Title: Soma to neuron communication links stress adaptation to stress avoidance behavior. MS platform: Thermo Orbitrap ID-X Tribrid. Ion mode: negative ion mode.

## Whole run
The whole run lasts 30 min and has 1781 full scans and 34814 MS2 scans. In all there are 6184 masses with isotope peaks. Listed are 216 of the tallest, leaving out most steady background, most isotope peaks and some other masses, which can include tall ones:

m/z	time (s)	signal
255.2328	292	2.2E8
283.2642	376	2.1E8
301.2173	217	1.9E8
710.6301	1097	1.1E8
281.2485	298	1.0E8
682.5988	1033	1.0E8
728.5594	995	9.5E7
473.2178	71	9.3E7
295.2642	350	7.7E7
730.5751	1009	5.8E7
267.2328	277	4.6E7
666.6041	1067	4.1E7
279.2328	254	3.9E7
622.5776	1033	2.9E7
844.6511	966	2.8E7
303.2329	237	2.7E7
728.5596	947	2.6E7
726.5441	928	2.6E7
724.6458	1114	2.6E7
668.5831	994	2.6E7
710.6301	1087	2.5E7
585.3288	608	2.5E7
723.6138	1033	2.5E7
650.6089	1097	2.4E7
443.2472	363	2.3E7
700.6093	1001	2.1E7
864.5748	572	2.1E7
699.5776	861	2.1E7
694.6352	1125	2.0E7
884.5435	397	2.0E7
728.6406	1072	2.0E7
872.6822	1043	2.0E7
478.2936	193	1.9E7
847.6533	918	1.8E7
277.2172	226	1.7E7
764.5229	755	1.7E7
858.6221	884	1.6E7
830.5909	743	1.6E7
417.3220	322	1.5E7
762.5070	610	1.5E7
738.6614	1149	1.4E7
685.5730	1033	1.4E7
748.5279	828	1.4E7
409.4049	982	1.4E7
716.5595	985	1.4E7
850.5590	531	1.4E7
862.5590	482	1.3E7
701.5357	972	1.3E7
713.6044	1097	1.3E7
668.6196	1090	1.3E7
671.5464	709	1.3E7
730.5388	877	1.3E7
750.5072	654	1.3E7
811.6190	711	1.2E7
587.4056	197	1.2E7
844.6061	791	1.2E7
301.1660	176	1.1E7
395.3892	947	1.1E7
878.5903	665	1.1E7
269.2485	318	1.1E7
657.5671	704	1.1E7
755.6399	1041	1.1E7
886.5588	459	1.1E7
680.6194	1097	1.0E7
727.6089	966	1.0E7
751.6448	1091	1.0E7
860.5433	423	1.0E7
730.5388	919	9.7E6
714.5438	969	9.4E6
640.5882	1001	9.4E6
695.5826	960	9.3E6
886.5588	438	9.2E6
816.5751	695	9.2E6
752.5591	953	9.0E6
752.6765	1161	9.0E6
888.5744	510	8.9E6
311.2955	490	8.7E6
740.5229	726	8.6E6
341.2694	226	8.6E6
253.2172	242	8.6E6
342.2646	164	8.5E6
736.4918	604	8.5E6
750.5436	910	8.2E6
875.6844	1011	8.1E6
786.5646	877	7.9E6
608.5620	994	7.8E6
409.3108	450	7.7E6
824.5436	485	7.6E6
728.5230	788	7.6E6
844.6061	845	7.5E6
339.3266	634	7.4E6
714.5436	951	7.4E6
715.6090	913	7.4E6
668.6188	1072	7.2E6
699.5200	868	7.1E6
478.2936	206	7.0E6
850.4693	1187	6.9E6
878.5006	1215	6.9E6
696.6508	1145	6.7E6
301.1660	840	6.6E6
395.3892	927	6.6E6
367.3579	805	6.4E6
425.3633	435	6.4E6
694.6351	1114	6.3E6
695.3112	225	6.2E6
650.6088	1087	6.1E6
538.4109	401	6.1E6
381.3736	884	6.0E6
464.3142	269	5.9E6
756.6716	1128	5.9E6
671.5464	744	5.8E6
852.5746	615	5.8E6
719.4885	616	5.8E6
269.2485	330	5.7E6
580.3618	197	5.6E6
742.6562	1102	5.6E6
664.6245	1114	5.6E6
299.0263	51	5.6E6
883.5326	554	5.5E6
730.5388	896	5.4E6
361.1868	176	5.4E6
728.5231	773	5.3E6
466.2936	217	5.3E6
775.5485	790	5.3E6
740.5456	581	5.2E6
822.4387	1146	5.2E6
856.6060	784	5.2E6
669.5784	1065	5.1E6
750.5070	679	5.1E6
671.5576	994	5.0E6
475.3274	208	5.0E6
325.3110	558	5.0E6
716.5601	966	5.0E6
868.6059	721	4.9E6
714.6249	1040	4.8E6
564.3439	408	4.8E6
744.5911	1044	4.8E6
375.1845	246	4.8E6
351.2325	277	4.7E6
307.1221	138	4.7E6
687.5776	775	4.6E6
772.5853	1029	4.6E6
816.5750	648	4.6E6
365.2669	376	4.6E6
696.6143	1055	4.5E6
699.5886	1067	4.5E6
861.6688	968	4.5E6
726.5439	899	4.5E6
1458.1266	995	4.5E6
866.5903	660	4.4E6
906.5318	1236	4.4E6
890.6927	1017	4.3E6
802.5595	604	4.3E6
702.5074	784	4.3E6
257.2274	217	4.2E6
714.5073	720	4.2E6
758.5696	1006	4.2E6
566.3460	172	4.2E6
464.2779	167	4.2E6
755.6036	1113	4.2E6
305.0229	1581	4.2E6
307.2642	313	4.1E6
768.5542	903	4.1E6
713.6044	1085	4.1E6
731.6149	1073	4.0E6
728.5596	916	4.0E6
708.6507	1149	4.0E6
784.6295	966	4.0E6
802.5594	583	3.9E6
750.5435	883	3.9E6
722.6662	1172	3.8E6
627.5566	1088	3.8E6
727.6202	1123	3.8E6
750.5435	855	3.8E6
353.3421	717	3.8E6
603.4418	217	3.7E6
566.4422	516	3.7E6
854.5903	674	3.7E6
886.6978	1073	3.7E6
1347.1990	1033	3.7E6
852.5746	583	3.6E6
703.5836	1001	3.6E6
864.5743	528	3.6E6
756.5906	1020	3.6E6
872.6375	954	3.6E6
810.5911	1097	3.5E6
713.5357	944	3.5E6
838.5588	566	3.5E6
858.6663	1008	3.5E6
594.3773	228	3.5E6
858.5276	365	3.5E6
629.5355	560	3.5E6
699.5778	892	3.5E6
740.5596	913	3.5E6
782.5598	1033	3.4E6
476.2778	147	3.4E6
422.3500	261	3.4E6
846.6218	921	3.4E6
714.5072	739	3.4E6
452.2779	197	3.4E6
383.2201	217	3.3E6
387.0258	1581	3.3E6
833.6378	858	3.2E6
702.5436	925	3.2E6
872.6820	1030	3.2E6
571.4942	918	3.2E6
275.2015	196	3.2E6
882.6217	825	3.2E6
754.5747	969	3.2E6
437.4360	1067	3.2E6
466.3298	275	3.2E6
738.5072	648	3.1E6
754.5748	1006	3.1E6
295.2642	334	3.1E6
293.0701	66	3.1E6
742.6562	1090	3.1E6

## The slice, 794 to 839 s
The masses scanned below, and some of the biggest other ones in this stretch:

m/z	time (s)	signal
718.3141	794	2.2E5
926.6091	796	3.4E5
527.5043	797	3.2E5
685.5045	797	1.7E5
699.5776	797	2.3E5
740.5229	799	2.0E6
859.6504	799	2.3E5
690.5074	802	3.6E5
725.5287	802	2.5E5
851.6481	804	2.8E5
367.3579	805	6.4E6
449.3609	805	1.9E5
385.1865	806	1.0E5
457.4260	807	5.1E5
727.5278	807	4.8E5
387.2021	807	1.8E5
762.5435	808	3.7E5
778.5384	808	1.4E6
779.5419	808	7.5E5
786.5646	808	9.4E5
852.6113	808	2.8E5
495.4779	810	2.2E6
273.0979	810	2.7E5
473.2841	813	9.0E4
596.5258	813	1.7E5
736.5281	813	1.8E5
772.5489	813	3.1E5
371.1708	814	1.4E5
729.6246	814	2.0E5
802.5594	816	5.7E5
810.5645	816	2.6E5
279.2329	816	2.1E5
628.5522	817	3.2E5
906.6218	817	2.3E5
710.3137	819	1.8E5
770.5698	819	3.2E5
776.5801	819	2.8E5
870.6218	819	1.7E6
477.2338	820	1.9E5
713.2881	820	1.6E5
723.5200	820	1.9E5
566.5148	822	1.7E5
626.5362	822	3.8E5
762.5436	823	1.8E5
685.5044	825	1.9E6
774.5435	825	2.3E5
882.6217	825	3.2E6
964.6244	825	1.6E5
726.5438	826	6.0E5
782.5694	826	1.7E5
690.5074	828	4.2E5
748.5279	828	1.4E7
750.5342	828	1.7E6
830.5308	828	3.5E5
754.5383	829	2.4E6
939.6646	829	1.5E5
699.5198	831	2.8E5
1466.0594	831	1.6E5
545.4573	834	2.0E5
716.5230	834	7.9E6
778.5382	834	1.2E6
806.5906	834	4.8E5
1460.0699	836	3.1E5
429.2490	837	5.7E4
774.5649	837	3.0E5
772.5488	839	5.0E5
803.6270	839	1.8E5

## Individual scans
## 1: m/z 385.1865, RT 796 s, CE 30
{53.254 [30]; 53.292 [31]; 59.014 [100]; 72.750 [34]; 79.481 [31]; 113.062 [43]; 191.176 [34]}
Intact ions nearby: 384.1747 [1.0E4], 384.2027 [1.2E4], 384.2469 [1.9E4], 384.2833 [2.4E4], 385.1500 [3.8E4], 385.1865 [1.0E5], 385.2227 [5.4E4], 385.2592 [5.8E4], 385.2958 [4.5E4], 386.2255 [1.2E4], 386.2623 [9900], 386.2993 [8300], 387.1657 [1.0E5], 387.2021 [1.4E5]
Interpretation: Ion formula probably C19H29O8-. Some main peaks are unassigned, so the spectrum may be mixed. The spectrum may be mixed.

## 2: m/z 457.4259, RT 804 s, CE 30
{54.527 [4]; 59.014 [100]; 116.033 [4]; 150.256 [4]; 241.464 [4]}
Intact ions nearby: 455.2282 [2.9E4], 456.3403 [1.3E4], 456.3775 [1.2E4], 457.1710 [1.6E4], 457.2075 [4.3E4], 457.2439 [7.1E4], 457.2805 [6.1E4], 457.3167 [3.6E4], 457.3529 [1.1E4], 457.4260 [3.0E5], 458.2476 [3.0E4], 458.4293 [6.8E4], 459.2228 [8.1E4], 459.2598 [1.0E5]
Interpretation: Ion formula probably C28H57O4-. A better scan would help confirm this.

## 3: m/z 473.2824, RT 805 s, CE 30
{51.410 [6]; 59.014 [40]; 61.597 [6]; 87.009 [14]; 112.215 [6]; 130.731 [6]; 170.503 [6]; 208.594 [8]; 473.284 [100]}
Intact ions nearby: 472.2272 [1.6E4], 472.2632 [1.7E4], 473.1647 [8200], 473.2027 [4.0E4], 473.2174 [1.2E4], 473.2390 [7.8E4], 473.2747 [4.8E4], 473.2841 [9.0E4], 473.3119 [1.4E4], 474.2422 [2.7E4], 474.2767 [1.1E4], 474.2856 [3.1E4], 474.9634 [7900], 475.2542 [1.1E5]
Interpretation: Tentatively (2,4-ditert-butylphenyl) 3,5-ditert-butyl-4-hydroxybenzoate, CC(C)(C)c1ccc(OC(=O)c2cc(C(C)(C)C)c(O)c(C(C)(C)C)c2)c(C(C)(C)C)c1 (C29H42O3, [M+Cl]-). This ion alone may not settle the call. The spectrum may be mixed.

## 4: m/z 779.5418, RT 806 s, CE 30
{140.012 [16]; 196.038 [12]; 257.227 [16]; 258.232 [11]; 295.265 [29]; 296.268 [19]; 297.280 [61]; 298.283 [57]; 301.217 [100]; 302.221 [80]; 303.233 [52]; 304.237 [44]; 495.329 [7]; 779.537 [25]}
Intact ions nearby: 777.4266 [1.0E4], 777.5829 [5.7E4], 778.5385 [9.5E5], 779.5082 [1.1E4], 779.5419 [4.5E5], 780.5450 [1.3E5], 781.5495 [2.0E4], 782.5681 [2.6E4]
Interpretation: Ion formula probably C44H77NO8P-.

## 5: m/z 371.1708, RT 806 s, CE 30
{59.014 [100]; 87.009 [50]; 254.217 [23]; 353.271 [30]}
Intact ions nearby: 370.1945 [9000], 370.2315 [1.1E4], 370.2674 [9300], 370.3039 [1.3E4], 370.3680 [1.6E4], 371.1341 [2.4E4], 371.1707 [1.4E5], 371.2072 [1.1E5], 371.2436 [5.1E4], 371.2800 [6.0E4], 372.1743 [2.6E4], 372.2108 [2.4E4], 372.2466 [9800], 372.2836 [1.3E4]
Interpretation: Ion formula C18H27O8-; adduct and structure open.

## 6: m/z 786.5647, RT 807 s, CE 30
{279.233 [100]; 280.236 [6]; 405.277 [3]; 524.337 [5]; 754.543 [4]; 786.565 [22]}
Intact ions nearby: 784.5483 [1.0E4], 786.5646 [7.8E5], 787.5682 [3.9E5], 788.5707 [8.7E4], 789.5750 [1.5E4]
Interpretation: Fragment formulas: 524.337 C25H51NO8P-, 279.233 C18H31O2-. Likely formula C43H82NO9P ([M-H]-, ion C43H81NO9P-).

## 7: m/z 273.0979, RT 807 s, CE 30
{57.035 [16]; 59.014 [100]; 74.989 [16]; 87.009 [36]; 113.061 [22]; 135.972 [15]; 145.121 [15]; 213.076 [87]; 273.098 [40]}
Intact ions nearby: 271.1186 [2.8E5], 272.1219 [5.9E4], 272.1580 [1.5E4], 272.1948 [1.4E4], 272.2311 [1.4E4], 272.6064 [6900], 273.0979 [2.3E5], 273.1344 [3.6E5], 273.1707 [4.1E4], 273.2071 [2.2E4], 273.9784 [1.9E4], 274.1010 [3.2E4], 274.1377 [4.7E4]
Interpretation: Assigned ions: 213.076 C10H13O5-, 87.009 C3H3O3-, 59.014 C2H3O2-. Ion formula C12H17O7-; adduct and structure open.

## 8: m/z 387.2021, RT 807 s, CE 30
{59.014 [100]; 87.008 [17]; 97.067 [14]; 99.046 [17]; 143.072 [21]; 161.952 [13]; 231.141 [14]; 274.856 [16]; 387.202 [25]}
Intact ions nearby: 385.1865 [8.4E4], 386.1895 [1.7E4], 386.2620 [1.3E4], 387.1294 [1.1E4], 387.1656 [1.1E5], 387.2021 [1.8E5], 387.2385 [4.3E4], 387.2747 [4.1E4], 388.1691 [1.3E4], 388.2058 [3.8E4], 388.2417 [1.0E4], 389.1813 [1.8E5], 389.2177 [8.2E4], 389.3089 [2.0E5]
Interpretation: Ion formula C19H31O8-; adduct and structure open.

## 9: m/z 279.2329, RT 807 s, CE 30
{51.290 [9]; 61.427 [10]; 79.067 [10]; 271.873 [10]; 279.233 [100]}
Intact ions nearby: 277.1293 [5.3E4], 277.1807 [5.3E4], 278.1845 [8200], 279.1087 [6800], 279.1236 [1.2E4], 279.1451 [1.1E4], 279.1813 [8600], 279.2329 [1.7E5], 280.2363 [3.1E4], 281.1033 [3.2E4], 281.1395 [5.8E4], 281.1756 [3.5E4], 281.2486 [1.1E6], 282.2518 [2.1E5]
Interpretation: Ion formula probably C18H31O2-. A better scan would help confirm this.

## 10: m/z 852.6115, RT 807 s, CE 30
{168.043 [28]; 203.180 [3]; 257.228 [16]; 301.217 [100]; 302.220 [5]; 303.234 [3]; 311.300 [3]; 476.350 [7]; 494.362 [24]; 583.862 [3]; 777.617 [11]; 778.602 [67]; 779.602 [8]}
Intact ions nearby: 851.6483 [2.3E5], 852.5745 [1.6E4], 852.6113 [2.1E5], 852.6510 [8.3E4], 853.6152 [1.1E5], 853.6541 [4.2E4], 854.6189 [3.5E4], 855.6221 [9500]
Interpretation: Peaks explained: 777.617 C47H86O6P-, 494.362 C25H53NO6P-, 476.350 C25H51NO5P-, 301.217 C20H29O2-, 257.228 C19H29-, 168.043 C4H11NO4P-. Ion formula probably C48H87NO9P-.

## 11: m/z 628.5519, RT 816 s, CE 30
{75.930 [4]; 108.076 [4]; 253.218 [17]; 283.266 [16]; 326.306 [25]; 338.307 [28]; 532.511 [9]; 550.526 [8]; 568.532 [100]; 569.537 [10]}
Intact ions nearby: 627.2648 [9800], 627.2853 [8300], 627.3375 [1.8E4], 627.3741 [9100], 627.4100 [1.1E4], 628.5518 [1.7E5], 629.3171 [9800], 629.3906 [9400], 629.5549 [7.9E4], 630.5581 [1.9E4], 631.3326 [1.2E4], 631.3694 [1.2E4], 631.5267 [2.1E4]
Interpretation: Likely formula C35H71NO4 ([M+CH3COO]-, ion C37H74NO6-). Likely class: Sphingolipids.

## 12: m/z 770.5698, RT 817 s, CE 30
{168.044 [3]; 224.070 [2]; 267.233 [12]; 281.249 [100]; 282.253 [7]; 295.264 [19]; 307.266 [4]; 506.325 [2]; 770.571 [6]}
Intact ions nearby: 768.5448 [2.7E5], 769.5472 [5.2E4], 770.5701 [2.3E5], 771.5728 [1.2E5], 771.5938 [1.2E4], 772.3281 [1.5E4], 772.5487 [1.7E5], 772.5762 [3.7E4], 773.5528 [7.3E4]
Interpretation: Likely formula C43H82NO8P ([M-H]-, ion C43H81NO8P-).

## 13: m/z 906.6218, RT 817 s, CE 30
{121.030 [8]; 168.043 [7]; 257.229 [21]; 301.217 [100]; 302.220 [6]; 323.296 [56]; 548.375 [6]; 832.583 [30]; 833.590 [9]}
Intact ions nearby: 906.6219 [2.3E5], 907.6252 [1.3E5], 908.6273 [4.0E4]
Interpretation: PC 20:5_21:1, C49H86NO8P, [M+CH3COO]-; phosphatidylcholine by its class-specific fragments. Double-bond positions are not determined.

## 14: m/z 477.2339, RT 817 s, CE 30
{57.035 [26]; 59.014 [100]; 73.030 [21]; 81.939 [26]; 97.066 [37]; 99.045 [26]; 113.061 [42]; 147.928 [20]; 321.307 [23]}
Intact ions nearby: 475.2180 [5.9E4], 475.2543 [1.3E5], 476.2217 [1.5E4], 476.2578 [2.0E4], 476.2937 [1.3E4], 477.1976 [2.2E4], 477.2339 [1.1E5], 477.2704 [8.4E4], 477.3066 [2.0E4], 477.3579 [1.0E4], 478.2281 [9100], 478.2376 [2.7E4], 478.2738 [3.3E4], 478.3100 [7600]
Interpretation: Fragments: 113.061 C6H9O2-, 97.066 C6H9O-, 59.014 C2H3O2-. Ion formula C22H37O11-; adduct and structure open.

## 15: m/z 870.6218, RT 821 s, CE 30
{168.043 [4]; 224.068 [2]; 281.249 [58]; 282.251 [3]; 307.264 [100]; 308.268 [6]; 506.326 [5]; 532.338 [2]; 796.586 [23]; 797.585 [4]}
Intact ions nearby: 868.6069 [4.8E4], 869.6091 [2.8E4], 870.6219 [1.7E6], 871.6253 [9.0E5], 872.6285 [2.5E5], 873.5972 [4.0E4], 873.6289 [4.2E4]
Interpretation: phosphatidylcholine; PC 18:1_20:2; C46H86NO8P; [M+CH3COO]-.

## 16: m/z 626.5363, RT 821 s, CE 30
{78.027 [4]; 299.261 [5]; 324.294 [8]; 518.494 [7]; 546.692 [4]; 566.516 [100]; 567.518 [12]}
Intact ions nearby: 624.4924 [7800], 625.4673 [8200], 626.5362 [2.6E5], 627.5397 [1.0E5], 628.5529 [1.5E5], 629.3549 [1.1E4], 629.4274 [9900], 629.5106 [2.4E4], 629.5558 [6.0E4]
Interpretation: Peaks explained: 566.516 C35H68NO4-, 518.494 C34H64NO2-. Likely formula C35H69NO4 ([M+CH3COO]-, ion C37H72NO6-).

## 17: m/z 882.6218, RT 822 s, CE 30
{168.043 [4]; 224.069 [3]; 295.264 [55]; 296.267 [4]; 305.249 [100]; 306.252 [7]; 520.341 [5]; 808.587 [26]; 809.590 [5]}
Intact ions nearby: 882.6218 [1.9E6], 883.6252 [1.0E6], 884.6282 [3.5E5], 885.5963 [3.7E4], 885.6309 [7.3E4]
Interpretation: phosphatidylcholine; PC 19:1_20:3; C47H86NO8P; [M+CH3COO]-. Chain lengths come from the fragments; sn-positions and double-bond positions are open.

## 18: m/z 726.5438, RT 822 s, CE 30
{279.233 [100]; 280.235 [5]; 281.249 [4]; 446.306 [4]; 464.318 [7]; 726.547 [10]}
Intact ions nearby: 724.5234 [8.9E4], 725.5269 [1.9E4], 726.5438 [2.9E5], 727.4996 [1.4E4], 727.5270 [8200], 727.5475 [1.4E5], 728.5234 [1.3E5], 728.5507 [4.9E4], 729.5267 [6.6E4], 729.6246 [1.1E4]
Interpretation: Likely formula C41H78NO7P ([M-H]-, ion C41H77NO7P-). Likely class: Glycerophospholipids.

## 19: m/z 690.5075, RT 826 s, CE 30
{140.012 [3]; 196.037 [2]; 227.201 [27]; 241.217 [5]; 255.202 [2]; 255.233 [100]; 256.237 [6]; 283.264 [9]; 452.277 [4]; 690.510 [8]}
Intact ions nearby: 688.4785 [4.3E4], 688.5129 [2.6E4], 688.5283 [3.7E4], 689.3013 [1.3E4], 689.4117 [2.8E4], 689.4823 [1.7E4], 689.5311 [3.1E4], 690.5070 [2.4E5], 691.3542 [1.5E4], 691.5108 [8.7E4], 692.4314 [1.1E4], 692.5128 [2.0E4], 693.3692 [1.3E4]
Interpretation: Assigned product ions: 283.264 C18H35O2-, 255.233 C16H31O2-, 241.217 C15H29O2-, 227.201 C14H27O2-. The fragments point to phosphatidylethanolamine: PE 16:0_16:0, C37H74NO8P, [M-H]-. Branching and the place of the chain on the backbone are not determined.

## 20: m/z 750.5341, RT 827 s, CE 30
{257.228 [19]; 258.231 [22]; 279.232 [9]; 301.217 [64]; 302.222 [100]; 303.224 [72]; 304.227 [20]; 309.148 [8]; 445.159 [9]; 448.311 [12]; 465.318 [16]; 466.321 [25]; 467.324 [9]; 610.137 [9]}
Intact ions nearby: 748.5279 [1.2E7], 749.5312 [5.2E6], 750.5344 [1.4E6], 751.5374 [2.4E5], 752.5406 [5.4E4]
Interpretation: Ion formula probably C43H75NO7P-. The selected precursor is its M+2 isotope peak.

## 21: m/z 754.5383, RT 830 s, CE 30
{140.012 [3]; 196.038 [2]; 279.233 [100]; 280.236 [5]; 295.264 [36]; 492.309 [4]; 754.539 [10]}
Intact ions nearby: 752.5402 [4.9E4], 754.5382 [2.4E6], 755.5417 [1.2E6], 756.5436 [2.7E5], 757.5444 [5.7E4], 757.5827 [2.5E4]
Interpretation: Level 3: PE 18:2_19:1 | C42H78NO8P | [M-H]-.

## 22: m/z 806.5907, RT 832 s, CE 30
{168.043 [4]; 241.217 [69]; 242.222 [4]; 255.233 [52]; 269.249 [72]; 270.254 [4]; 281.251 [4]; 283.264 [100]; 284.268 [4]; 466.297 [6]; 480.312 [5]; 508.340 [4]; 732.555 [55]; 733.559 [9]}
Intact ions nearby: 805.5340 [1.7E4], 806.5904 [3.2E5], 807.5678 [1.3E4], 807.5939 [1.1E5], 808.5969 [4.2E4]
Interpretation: Fragments: 283.264 C18H35O2-, 269.249 C17H33O2-. phosphatidylcholine; PC 33:0; C41H82NO8P; [M+CH3COO]-. Sum composition; the individual chains are not resolved.

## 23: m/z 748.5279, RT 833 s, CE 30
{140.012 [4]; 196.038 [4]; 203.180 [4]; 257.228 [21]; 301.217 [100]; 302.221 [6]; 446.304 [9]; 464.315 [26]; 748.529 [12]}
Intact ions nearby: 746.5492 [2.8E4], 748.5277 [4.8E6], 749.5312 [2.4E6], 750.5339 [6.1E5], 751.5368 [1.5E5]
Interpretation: Elutes with scan 18, and together they fit one molecule, C41H78NO7P, as [M-H]- there and [M+Na-2H]- here. From this scan alone: Assigned ions: 464.315 C23H47NO6P-, 446.304 C23H45NO5P-, 301.217 C20H29O2-, 257.228 C19H29-. Ion formula C43H75NO7P-; adduct and structure open.

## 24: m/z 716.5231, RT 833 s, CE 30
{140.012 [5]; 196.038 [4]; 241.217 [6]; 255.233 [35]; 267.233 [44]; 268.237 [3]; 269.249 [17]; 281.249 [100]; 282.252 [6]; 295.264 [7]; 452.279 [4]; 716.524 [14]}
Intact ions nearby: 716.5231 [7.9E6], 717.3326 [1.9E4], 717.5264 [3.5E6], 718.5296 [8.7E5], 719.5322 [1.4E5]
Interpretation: Peaks explained: 281.249 C18H33O2-, 267.233 C17H31O2-. phosphatidylethanolamine; PE 34:1; C39H76NO8P; [M-H]-.

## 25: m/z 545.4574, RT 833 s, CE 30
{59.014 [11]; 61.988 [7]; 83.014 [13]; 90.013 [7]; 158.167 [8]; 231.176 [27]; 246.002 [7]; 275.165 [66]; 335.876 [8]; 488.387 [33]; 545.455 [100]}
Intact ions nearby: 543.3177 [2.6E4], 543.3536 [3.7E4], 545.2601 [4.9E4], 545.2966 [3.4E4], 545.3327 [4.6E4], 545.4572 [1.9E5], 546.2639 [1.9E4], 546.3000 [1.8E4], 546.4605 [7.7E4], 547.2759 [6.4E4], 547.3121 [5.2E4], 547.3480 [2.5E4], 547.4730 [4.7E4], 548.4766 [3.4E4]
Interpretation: Ion formula C35H61O4-; adduct and structure open.

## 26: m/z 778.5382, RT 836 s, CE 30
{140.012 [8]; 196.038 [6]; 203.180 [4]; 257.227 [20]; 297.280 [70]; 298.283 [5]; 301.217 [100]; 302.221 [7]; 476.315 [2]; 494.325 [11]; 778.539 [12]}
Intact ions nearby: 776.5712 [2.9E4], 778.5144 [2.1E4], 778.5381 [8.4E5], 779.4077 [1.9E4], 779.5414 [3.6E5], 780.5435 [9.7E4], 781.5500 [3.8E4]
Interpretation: Assigned ions: 494.325 C24H49NO7P-, 301.217 C20H29O2-, 297.280 C19H37O2-, 257.227 C19H29-, 196.038 C5H11NO5P-, 140.012 C2H7NO4P-. Lipid: PE 19:0_20:5 (C44H78NO8P, [M-H]-). Double-bond positions are not determined.

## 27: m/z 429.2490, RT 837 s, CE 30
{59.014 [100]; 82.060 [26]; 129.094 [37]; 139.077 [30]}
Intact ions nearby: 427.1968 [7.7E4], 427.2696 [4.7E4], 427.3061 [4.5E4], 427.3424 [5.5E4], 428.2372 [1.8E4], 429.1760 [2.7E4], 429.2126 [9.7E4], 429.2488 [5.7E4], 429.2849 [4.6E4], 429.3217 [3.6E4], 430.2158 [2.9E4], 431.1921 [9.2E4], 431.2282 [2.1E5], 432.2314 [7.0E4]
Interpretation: Fragment formulas: 139.077 C8H11O2-, 59.014 C2H3O2-. Ion formula C22H37O8-; adduct and structure open.

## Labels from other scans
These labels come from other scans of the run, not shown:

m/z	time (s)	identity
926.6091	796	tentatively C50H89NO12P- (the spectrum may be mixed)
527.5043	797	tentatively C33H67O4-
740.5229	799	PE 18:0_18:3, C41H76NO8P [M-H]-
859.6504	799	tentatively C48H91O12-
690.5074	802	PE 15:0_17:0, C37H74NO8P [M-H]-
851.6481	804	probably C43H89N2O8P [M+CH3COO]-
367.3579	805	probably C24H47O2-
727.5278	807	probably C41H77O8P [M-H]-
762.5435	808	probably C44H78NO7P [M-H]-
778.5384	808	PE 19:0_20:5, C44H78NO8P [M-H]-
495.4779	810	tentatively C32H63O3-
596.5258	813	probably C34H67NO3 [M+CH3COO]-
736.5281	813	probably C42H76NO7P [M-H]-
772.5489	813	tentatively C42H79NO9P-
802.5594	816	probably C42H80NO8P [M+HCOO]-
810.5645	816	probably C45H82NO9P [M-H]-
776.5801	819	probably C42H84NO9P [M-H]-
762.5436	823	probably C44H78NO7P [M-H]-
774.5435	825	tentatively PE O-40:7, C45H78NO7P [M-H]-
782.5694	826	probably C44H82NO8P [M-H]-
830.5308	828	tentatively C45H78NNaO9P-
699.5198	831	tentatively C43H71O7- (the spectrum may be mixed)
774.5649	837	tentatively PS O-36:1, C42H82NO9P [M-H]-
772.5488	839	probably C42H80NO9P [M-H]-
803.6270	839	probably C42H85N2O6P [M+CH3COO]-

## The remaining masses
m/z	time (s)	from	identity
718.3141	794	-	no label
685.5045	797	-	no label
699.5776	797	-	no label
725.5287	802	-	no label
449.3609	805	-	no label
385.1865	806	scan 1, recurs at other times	tentatively C19H29O8- (the spectrum may be mixed) (perhaps background, or a peak's tail)
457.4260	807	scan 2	tentatively C28H57O4-
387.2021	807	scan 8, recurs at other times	C19H31O8- (perhaps background, or a peak's tail)
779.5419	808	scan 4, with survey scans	probably an isotope peak of 778.5384
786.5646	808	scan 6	probably C43H82NO9P [M-H]-
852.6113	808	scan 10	tentatively C48H87NO9P-
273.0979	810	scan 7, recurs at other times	C12H17O7- (perhaps background, or a peak's tail)
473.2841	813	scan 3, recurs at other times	tentatively (2,4-ditert-butylphenyl) 3,5-ditert-butyl-4-hydroxybenzoate, C29H42O3 [M+Cl]- (the spectrum may be mixed) (perhaps background, or a peak's tail)
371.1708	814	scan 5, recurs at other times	C18H27O8- (perhaps background, or a peak's tail)
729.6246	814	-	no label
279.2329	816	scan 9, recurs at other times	tentatively C18H31O2- (perhaps background, or a peak's tail)
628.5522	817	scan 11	probably C35H71NO4 [M+CH3COO]-
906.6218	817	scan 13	PC 20:5_21:1, C49H86NO8P [M+CH3COO]-
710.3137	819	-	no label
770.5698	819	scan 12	probably C43H82NO8P [M-H]-
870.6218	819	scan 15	PC 18:1_20:2, C46H86NO8P [M+CH3COO]-
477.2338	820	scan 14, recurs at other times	C22H37O11- (perhaps background, or a peak's tail)
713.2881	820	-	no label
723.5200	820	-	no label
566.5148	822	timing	probably [M-H]- of the molecule that gives 626.5362 (C35H69NO4)
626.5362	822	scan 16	probably C35H69NO4 [M+CH3COO]-
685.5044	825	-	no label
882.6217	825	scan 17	PC 19:1_20:3, C47H86NO8P [M+CH3COO]-
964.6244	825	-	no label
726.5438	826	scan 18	probably C41H78NO7P [M-H]-
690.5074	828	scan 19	PE 16:0_16:0, C37H74NO8P [M-H]-
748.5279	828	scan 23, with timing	C43H75NO7P-, though it may just be [M+Na-2H]- of the molecule that gives 726.5438 (C41H78NO7P)
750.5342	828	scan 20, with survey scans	probably an isotope peak of 748.5279
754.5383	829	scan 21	PE 18:2_19:1, C42H78NO8P [M-H]-
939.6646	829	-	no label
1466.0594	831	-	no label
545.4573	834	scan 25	C35H61O4-
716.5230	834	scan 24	PE 34:1, C39H76NO8P [M-H]-
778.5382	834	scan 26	PE 19:0_20:5, C44H78NO8P [M-H]-
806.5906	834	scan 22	PC 33:0, C41H82NO8P [M+CH3COO]-
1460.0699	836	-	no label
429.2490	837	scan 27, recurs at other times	C22H37O8- (perhaps background, or a peak's tail)

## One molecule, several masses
- At 822 s, 2 masses probably come from one molecule, C35H69NO4: 626.5362 [M+CH3COO]- and 566.5148 [M-H]-.